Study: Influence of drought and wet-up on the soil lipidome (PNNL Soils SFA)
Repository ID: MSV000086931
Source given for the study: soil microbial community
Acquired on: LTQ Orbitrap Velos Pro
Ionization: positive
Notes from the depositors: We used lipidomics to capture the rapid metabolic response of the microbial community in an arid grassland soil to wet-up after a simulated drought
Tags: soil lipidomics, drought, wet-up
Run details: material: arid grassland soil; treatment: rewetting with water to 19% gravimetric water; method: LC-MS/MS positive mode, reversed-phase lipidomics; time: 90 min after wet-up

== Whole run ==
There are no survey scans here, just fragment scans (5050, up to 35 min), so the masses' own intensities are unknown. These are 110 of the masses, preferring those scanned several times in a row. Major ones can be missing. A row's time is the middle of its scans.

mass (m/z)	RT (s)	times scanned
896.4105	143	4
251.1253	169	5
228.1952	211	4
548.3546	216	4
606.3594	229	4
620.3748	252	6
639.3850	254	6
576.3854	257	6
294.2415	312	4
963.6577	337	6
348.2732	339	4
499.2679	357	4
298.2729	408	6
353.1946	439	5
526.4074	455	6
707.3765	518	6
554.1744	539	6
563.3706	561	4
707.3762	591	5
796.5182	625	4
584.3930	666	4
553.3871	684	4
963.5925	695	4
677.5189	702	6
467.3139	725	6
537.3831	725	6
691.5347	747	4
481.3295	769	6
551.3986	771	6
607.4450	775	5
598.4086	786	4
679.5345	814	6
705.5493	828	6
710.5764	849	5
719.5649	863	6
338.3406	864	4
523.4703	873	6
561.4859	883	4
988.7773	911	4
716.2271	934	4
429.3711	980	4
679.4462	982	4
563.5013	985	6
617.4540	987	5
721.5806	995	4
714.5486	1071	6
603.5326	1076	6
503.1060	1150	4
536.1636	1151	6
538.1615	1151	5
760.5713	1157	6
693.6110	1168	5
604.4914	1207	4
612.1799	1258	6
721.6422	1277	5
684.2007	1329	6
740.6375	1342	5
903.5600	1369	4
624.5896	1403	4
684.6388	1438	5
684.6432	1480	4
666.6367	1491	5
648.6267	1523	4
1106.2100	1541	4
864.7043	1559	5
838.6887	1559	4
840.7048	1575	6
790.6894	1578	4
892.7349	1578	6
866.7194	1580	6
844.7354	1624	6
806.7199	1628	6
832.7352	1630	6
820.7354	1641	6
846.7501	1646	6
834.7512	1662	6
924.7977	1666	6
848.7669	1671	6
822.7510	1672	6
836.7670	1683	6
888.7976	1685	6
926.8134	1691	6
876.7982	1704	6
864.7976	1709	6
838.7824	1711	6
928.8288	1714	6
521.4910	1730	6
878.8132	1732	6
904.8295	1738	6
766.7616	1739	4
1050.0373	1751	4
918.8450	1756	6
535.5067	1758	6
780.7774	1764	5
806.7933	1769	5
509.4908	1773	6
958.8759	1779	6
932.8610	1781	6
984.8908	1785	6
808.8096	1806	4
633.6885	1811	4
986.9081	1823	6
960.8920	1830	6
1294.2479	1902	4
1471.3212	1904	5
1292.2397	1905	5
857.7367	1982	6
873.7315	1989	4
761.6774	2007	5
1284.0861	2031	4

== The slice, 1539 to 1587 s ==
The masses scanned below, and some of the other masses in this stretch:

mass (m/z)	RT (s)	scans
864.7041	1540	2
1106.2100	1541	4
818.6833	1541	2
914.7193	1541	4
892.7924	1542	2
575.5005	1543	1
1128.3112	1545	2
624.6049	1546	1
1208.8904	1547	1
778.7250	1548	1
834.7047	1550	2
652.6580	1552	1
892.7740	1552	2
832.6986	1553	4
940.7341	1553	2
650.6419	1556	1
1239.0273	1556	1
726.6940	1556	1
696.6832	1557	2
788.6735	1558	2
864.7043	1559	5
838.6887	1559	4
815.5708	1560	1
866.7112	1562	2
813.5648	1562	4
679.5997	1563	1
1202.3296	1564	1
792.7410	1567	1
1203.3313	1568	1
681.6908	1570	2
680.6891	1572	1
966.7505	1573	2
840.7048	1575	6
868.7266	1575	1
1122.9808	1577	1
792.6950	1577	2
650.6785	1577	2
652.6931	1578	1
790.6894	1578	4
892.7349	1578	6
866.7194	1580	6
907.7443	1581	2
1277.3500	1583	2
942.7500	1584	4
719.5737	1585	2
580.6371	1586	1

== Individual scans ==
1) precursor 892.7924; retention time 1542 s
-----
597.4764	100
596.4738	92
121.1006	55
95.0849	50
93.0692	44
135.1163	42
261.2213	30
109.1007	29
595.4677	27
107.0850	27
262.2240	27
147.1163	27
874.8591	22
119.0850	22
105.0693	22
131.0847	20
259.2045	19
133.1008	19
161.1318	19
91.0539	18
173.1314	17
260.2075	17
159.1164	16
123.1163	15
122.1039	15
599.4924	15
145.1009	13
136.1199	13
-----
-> By mass alone: 135.1163 C10H15+, 121.1006 C9H13+, 109.1007 C8H13+, 95.0849 C7H11+, 93.0692 C7H9+.

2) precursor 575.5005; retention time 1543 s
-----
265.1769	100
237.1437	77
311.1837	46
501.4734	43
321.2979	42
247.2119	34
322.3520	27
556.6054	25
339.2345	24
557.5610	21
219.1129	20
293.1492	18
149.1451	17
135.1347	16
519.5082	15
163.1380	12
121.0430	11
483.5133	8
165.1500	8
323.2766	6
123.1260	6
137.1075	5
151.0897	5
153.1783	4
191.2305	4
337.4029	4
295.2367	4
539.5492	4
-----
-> Ion formula probably C37H67O4+. A better scan would help confirm this.

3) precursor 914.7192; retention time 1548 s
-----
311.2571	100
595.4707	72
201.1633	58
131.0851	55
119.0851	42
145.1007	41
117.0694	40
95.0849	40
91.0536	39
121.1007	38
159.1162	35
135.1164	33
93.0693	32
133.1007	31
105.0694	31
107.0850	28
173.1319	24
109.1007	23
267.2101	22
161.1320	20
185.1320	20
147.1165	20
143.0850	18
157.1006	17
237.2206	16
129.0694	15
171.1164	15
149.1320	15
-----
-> triacylglycerol; TG 56:11; C59H92O6; [M+NH4]+.

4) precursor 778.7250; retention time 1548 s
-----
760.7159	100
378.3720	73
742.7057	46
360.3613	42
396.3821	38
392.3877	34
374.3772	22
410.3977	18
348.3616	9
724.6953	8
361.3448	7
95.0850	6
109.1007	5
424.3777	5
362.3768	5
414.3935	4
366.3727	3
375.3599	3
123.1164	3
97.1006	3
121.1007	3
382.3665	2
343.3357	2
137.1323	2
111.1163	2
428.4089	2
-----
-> A weak lead: Cer 49:2;O4, C49H95NO5, [M+H]+. Estimated probability 0.65.

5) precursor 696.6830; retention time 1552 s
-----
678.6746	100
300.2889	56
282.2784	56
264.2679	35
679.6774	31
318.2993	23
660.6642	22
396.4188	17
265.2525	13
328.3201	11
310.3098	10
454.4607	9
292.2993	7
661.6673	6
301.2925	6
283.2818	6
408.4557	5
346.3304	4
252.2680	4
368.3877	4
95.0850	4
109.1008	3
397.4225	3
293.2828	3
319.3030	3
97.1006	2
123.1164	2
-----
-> A weak lead: Cer 44:0;O3, C44H89NO4, [M+H]+. Estimated probability 0.58.

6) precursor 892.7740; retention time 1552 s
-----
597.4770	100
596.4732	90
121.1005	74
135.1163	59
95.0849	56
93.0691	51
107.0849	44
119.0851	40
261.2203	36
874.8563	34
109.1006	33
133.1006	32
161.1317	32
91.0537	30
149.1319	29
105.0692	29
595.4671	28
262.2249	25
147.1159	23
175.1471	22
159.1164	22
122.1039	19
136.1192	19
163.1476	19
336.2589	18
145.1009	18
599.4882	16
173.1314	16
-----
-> By mass alone: 135.1163 C10H15+, 121.1005 C9H13+, 107.0849 C8H11+, 95.0849 C7H11+, 93.0691 C7H9+.

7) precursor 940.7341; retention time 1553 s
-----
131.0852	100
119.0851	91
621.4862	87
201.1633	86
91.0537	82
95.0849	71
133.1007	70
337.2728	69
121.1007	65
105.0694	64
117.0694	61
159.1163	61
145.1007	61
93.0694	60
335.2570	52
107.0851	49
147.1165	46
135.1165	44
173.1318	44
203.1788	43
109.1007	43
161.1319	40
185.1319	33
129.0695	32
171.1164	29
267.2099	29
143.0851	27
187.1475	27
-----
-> TG 58:12, C61H94O6, [M+NH4]+ (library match).

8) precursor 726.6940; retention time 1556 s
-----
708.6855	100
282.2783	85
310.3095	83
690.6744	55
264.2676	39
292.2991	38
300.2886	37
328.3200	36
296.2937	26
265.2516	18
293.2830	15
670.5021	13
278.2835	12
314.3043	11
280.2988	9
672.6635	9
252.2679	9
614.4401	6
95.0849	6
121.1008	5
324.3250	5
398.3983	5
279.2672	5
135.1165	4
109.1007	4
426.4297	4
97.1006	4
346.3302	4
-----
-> Probably Cer 45:0;O4, C45H91NO5, as [M+H]+. Estimated probability 0.89.

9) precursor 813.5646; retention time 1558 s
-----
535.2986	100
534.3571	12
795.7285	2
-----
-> Ion formula probably C53H73N4O3+. A better scan would help confirm this.

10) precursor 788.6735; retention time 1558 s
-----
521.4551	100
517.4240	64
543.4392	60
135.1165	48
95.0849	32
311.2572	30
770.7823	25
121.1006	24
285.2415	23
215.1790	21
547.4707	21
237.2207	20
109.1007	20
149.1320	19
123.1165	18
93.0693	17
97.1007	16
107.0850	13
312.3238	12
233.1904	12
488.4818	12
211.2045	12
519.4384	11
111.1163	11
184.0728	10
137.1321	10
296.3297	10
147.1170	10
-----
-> Level 3: TG 46:4 | C49H86O6 | [M+NH4]+.

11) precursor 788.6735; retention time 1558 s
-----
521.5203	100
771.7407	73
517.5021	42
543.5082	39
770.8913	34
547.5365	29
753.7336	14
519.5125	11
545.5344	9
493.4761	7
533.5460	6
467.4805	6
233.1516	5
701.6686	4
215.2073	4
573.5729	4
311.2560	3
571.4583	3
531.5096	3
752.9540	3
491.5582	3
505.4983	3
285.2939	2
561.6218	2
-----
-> Ion formula probably C49H90NO6+.

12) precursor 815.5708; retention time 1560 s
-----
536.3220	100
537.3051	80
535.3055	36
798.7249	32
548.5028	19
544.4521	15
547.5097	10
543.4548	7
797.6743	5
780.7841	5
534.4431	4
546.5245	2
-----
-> Ion formula probably C53H73N4O3+. The selected precursor is its M+2 isotope peak.

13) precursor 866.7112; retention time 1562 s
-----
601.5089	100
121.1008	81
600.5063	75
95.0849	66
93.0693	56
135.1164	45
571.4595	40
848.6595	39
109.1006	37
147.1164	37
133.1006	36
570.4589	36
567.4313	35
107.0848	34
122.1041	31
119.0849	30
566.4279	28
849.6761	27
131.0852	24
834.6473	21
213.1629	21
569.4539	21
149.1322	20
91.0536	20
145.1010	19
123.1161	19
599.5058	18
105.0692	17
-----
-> Ion formula probably C55H94NO6+. The selected precursor is its M+2 isotope peak. Estimated probability 0.67.

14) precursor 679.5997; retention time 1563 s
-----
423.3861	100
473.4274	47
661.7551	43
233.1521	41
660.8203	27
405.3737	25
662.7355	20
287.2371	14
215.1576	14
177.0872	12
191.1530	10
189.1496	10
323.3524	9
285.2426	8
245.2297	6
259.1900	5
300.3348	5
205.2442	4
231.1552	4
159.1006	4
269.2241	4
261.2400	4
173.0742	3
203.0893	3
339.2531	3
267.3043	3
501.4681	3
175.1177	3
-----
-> Ion formula probably C46H79O3+. A better scan would help confirm this.

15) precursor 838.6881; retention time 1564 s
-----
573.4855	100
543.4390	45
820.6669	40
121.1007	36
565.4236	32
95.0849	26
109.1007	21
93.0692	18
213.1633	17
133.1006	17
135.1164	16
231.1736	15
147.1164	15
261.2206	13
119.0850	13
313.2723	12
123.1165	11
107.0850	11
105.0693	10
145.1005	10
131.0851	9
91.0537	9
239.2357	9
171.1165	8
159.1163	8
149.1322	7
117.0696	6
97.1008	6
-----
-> triacylglycerol; TG 50:7; C53H88O6; [M+NH4]+. Sum composition; the individual chains are not resolved.

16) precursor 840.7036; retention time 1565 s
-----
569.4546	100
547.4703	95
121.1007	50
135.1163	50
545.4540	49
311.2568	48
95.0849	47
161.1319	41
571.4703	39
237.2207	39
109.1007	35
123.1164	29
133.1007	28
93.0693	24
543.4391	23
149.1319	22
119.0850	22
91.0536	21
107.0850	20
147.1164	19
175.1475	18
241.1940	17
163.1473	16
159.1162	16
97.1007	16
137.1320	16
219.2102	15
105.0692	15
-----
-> triacylglycerol; TG 50:6; C53H90O6; [M+NH4]+. Sum composition; the individual chains are not resolved.

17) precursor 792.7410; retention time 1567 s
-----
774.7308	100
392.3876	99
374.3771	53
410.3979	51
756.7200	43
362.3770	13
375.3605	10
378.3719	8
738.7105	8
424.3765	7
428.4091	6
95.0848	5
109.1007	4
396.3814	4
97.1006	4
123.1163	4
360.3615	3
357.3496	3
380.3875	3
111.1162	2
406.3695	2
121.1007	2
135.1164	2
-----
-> A weak lead: Cer 50:2;O4, C50H97NO5, [M+H]+. Estimated probability 0.69.

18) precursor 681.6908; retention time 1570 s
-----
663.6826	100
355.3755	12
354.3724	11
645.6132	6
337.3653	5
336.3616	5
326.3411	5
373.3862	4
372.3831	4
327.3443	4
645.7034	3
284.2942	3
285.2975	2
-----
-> The ion is C44H90NO3+. The selected precursor is its M+1 isotope peak.

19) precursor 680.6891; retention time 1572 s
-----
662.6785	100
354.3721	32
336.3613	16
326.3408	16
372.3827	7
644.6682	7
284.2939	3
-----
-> Probably Cer 44:0;O2, C44H89NO3, as [M+H]+. Estimated probability 0.87.

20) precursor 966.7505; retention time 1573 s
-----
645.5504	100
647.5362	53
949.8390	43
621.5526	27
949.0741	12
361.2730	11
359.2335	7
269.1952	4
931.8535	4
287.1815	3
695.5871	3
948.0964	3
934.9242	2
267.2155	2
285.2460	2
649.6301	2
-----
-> Ion formula probably C63H100NO6+. A better scan would help confirm this.

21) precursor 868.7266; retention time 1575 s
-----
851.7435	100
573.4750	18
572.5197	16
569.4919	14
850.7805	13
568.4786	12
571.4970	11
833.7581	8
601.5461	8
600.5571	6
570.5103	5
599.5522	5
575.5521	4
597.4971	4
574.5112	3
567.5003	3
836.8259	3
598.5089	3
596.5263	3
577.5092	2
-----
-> Ion formula probably C55H96NO6+. The selected precursor is its M+2 isotope peak.

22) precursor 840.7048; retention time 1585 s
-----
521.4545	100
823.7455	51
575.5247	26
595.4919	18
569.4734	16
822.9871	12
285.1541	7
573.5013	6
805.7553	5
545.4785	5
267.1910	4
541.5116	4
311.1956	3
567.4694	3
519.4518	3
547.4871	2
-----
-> Ion formula probably C53H94NO6+. Estimated probability 0.87.

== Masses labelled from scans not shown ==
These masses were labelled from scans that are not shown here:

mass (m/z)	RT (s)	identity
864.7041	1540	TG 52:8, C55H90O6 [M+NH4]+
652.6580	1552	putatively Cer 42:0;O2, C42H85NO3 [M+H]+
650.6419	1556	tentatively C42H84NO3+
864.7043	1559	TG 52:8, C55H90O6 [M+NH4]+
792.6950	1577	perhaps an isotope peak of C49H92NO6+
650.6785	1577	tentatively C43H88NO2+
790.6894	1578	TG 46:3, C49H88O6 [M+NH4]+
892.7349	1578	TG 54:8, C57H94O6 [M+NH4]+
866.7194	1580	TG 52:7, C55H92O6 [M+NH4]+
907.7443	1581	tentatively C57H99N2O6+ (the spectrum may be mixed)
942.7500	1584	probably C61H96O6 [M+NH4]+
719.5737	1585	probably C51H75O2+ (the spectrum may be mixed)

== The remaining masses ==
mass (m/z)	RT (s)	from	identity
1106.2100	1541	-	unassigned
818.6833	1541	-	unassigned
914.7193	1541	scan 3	TG 56:11, C59H92O6 [M+NH4]+
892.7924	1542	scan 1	unassigned
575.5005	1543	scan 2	tentatively C37H67O4+
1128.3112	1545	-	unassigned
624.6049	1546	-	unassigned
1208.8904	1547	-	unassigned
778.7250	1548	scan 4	tentatively Cer 49:2;O4, C49H95NO5 [M+H]+
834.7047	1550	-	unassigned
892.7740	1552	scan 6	unassigned
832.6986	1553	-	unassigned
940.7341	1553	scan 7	putatively TG 58:12, C61H94O6 [M+NH4]+
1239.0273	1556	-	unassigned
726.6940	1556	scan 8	likely Cer 45:0;O4, C45H91NO5 [M+H]+
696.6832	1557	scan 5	tentatively Cer 44:0;O3, C44H89NO4 [M+H]+
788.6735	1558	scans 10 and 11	TG 46:4, C49H86O6 [M+NH4]+
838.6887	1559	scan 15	TG 50:7, C53H88O6 [M+NH4]+
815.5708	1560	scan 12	perhaps an isotope peak of C53H73N4O3+
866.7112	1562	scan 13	perhaps an isotope peak of C55H94NO6+
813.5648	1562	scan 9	tentatively C53H73N4O3+
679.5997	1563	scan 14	tentatively C46H79O3+
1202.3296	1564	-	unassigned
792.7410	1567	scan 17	tentatively Cer 50:2;O4, C50H97NO5 [M+H]+
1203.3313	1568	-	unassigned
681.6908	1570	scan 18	perhaps an isotope peak of C44H90NO3+
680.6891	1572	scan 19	likely Cer 44:0;O2, C44H89NO3 [M+H]+
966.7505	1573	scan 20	tentatively C63H100NO6+
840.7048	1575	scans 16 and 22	TG 50:6, C53H90O6 [M+NH4]+
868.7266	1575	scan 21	perhaps an isotope peak of C55H96NO6+
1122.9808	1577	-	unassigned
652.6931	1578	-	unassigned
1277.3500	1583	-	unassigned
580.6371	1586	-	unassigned